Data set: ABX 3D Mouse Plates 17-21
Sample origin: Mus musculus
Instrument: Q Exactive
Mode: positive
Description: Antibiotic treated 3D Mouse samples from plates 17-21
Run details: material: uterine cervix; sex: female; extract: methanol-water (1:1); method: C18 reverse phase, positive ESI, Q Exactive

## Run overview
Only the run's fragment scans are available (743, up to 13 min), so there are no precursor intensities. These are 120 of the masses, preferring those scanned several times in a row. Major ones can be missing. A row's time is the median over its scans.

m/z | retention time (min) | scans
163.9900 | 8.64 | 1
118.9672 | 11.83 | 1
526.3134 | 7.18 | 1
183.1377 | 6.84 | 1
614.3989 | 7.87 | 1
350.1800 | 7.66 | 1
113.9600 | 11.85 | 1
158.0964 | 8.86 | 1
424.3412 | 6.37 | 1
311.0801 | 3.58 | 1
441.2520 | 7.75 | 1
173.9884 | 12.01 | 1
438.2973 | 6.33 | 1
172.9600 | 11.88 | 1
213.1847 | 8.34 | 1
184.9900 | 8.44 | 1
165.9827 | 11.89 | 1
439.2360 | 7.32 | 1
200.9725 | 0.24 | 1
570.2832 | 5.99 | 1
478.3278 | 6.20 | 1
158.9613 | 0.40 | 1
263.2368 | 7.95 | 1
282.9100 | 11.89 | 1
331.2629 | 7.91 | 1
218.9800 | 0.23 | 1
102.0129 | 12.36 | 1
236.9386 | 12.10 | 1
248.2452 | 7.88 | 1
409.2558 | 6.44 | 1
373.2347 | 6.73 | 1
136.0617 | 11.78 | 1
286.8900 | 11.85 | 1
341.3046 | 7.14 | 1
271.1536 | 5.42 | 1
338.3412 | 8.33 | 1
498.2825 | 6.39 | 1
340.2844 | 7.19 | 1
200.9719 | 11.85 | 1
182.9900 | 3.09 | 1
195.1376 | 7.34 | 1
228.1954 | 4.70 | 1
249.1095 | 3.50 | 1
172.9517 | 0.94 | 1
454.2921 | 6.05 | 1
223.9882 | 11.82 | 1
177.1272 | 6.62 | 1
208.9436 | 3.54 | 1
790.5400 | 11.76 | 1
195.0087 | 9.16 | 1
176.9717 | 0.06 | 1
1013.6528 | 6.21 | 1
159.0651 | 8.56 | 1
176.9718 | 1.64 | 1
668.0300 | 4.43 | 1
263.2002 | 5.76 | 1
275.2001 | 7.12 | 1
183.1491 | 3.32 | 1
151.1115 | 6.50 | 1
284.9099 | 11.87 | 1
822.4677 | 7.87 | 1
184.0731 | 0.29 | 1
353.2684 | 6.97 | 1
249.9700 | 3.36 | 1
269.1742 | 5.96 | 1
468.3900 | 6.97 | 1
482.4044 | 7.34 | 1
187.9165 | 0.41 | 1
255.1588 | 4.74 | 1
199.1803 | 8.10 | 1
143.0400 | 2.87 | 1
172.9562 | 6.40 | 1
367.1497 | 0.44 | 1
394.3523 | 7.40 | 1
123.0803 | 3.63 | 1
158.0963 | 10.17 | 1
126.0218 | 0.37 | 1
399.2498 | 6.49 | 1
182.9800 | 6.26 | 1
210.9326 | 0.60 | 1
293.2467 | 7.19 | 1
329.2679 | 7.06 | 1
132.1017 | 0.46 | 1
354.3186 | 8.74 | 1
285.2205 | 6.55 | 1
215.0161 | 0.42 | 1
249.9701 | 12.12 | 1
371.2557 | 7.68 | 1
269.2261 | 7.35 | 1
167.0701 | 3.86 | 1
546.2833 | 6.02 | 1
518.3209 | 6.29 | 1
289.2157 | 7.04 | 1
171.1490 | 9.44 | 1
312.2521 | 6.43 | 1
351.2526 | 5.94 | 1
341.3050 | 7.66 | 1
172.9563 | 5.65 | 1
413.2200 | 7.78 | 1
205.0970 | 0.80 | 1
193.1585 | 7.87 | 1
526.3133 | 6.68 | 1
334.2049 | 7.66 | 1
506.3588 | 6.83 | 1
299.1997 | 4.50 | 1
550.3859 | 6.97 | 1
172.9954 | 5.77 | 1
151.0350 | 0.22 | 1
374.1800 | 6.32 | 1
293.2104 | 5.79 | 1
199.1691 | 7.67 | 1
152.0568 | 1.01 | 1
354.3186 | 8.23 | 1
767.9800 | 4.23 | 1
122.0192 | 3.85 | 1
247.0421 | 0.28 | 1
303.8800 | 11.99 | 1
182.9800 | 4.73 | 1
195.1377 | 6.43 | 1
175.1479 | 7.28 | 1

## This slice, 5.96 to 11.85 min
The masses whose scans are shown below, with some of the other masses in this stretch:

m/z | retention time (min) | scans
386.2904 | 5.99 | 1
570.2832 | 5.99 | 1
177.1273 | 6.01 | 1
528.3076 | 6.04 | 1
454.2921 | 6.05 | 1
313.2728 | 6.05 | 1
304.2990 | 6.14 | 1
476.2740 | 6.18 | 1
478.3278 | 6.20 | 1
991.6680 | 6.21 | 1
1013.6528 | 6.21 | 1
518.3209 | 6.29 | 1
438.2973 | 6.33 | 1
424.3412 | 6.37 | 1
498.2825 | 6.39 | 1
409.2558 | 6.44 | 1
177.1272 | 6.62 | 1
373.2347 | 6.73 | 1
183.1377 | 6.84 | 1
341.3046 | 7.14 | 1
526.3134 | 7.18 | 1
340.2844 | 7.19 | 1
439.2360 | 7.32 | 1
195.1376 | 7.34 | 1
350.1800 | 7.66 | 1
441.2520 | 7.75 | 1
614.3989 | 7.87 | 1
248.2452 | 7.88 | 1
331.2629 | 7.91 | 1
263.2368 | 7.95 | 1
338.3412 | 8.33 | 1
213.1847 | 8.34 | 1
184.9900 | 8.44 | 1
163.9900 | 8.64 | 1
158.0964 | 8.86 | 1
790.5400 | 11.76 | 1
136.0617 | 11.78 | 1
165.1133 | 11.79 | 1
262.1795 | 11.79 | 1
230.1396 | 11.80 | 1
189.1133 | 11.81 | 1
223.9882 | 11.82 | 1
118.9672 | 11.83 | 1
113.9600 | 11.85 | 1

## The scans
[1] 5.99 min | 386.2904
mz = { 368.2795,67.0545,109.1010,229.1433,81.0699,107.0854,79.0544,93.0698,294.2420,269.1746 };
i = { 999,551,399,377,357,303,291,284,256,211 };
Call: C21H40NO5+; most likely C21H39NO5 as [M+H]+. No structure assigned.
Fragment ions:
- 67.0545 C5H7+
- 79.0544 C6H7+
- 81.0699 C6H9+
- 93.0698 C7H9+
- 107.0854 C8H11+
- 109.1010 C8H13+
- 229.1433 C12H21O4+ (loss of C9H19NO)
- 269.1746 C15H25O4+ (loss of C6H15NO)
- 294.2420 C18H32NO2+ (loss of C3H8O3)
- 368.2795 C21H38NO4+ (loss of H2O)

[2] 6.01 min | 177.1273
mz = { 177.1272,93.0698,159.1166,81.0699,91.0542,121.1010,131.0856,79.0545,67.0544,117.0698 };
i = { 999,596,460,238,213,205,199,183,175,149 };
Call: The ion is C12H17O+.
Fragment ions:
- 67.0544 C5H7+ (loss of C7H10O)
- 79.0545 C6H7+ (loss of C6H10O)
- 81.0699 C6H9+ (loss of C6H8O)
- 91.0542 C7H7+ (loss of C5H10O)
- 93.0698 C7H9+ (loss of C5H8O)
- 117.0698 C9H9+ (loss of C3H8O)
- 121.1010 C9H13+ (loss of C3H4O)
- 131.0856 C10H11+ (loss of C2H6O)
- 159.1166 C12H15+ (loss of H2O)
- 177.1272 precursor

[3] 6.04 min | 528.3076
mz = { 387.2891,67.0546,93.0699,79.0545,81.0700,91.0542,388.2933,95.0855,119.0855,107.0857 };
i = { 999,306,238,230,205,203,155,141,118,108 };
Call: lysophosphatidylethanolamine; LPE 22:5; C27H46NO7P; [M+H]+. The chain is known only by its carbons and double bonds.
Fragment ions:
- 67.0546 C5H7+
- 79.0545 C6H7+
- 81.0700 C6H9+
- 91.0542 C7H7+
- 93.0699 C7H9+
- 95.0855 C7H11+
- 107.0857 C8H11+
- 119.0855 C9H11+
- 387.2891 C25H39O3+ (loss of C2H8NO4P)

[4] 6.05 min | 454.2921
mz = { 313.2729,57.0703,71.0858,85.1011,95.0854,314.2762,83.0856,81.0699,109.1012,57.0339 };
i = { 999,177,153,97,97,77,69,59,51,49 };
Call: [M+H]+ of LPE 16:0, C21H44NO7P (rule-based lipid annotation).
Fragment ions:
- 57.0339 C3H5O+
- 57.0703 C4H9+
- 71.0858 C5H11+
- 81.0699 C6H9+
- 83.0856 C6H11+
- 85.1011 C6H13+
- 95.0854 C7H11+
- 109.1012 C8H13+
- 313.2729 C19H37O3+ (loss of C2H8NO4P)

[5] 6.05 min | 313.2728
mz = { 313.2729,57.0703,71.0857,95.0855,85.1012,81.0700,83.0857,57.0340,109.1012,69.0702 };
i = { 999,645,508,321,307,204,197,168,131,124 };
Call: The ion is C19H37O3+. May be an in-source fragment.
Fragment ions:
- 57.0340 C3H5O+
- 57.0703 C4H9+
- 69.0702 C5H9+
- 71.0857 C5H11+
- 81.0700 C6H9+
- 83.0857 C6H11+
- 85.1012 C6H13+
- 95.0855 C7H11+
- 109.1012 C8H13+
- 313.2729 precursor

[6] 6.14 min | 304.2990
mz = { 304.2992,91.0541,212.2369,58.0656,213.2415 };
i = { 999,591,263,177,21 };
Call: Benzododecinium, CCCCCCCCCCCC[N+](C)(C)Cc1ccccc1 or a close isomer (C21H38N, [M]+).
Fragment ions:
- 58.0656 C3H8N+
- 91.0541 C7H7+
- 212.2369 C14H30N+ (loss of C7H8)
- 304.2992 precursor

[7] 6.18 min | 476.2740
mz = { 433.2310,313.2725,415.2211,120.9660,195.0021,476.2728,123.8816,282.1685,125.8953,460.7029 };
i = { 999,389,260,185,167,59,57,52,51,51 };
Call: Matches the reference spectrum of LPE 16:0: C21H44NO7P, ion [M+Na]+.
Fragment ions:
- 195.0021 C3H9NaO6P+
- 313.2725 C19H37O3+ (loss of C2H7NNaO4P)
- 415.2211 C19H37NaO6P+ (loss of C2H7NO)
- 433.2310 C19H39NaO7P+ (loss of C2H5N)
- 476.2728 precursor

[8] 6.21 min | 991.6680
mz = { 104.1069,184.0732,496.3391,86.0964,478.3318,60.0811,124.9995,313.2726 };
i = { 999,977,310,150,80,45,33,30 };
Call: The ion is C48H101N2O14P2+.
Fragment ions:
- 60.0811 C3H10N+
- 86.0964 C5H12N+
- 104.1069 C5H14NO+
- 184.0732 C5H15NO4P+
- 478.3318 C31H44NO3+
- 496.3391 C24H51NO7P+

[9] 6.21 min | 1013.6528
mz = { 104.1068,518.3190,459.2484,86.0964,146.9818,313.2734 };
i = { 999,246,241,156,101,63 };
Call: The ion is C48H100N2NaO14P2+. Class: Glycerophospholipids.
Fragment ions:
- 86.0964 C5H12N+
- 104.1068 C5H14NO+
- 146.9818 C2H5NaO4P+

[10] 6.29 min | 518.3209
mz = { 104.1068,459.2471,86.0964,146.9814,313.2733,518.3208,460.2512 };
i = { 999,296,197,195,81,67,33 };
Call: [M+Na]+ of LPC 16:0, C24H50NO7P; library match, given at the level the spectrum supports.
Fragment ions:
- 86.0964 C5H12N+
- 104.1068 C5H14NO+
- 146.9814 C2H5NaO4P+
- 313.2733 C19H37O3+
- 459.2471 C21H41NaO7P+ (loss of C3H9N)
- 518.3208 precursor

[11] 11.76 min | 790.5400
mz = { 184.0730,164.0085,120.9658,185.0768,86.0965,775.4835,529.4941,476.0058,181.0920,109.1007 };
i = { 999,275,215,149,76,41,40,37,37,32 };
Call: Level 4: C45H77NO8P+.
Fragment ions:
- 86.0965 C5H12N+
- 184.0730 C5H15NO4P+

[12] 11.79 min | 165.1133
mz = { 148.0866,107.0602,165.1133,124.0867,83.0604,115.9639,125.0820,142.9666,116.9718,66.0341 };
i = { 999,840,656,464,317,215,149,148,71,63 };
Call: The ion is C8H13N4+.
Fragment ions:
- 66.0341 C4H4N+ (loss of C4H9N3)
- 83.0604 C4H7N2+ (loss of C4H6N2)
- 107.0602 C6H7N2+ (loss of C2H6N2)
- 124.0867 C6H10N3+ (loss of C2H3N)
- 125.0820 C5H9N4+ (loss of C3H4)
- 148.0866 C8H10N3+ (loss of NH3)
- 165.1133 precursor

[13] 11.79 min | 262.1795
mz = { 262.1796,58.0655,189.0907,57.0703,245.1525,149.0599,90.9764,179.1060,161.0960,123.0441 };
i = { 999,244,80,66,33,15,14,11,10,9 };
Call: The ion is C16H24NO2+.
Fragment ions:
- 57.0703 C4H9+
- 58.0655 C3H8N+
- 149.0599 C9H9O2+ (loss of C7H15N)
- 161.0960 C11H13O+ (loss of C5H11NO)
- 179.1060 C11H15O2+ (loss of C5H9N)
- 189.0907 C12H13O2+ (loss of C4H11N)
- 245.1525 C16H21O2+ (loss of NH3)
- 262.1796 precursor

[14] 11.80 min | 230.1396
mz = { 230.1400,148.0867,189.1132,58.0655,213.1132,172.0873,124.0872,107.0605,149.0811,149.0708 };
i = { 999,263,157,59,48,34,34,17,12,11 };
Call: The ion is C12H16N5+. Class: Diazines.
Fragment ions:
- 58.0655 C3H8N+ (loss of C9H8N4)
- 107.0605 C6H7N2+ (loss of C6H9N3)
- 124.0872 C6H10N3+ (loss of C6H6N2)
- 148.0867 C8H10N3+ (loss of C4H6N2)
- 149.0811 C7H9N4+ (loss of C5H7N)
- 172.0873 C10H10N3+ (loss of C2H6N2)
- 189.1132 C10H13N4+ (loss of C2H3N)
- 213.1132 C12H13N4+ (loss of NH3)
- 230.1400 precursor

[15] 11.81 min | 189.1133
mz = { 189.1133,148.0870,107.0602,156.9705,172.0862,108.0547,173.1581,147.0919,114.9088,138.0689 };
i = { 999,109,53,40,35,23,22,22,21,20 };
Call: The ion is C10H13N4+. May be an in-source fragment.
Fragment ions:
- 107.0602 C6H7N2+ (loss of C4H6N2)
- 108.0547 C5H6N3+ (loss of C5H7N)
- 147.0919 C9H11N2+ (loss of CH2N2)
- 148.0870 C8H10N3+ (loss of C2H3N)
- 172.0862 C10H10N3+ (loss of NH3)
- 189.1133 precursor

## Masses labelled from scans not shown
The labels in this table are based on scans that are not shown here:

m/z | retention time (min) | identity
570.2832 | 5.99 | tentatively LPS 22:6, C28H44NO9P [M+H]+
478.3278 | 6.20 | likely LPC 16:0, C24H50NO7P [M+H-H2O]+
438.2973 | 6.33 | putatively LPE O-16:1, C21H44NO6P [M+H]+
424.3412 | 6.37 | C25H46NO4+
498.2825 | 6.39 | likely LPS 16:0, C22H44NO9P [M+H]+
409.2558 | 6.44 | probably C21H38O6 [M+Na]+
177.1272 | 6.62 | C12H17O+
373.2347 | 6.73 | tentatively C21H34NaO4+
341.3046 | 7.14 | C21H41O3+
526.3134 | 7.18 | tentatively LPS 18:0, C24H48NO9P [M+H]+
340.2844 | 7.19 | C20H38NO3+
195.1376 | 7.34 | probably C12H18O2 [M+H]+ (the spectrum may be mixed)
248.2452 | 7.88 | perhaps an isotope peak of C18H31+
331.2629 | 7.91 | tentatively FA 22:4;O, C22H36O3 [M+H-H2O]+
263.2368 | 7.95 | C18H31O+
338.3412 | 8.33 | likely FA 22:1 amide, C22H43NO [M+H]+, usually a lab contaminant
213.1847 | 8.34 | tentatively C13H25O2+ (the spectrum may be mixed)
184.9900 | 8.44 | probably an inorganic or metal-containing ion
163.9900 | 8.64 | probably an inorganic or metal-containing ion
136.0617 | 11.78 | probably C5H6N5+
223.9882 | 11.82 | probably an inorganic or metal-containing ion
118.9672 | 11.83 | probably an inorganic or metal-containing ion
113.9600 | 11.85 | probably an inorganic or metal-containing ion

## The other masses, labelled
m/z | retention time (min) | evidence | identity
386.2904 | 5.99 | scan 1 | probably C21H39NO5 [M+H]+
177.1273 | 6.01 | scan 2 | C12H17O+
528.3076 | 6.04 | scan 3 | LPE 22:5, C27H46NO7P [M+H]+
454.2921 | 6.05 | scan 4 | LPE 16:0, C21H44NO7P [M+H]+
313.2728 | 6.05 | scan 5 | C19H37O3+
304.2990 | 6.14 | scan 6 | Benzododecinium or an isomer, C21H38N [M]+, usually a lab contaminant
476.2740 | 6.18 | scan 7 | putatively LPE 16:0, C21H44NO7P [M+Na]+
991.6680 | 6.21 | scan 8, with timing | probably [2M+H]+ of the molecule that gives 518.3209 (putatively LPC 16:0)
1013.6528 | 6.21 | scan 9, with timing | probably [2M+Na]+ of the molecule that gives 518.3209 (putatively LPC 16:0)
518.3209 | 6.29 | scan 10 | putatively LPC 16:0, C24H50NO7P [M+Na]+
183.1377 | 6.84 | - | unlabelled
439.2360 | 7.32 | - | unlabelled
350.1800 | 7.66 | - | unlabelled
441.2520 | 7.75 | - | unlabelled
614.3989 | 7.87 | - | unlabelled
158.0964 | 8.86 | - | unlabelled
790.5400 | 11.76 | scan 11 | C45H77NO8P+
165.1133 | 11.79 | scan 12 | C8H13N4+
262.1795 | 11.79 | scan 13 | C16H24NO2+
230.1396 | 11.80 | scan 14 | C12H16N5+
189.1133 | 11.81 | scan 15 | C10H13N4+

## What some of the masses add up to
- At 6.29 min, 3 masses probably come from one molecule, putatively LPC 16:0 (C24H50NO7P): 518.3209 [M+Na]+, 991.6680 [2M+H]+ and 1013.6528 [2M+Na]+.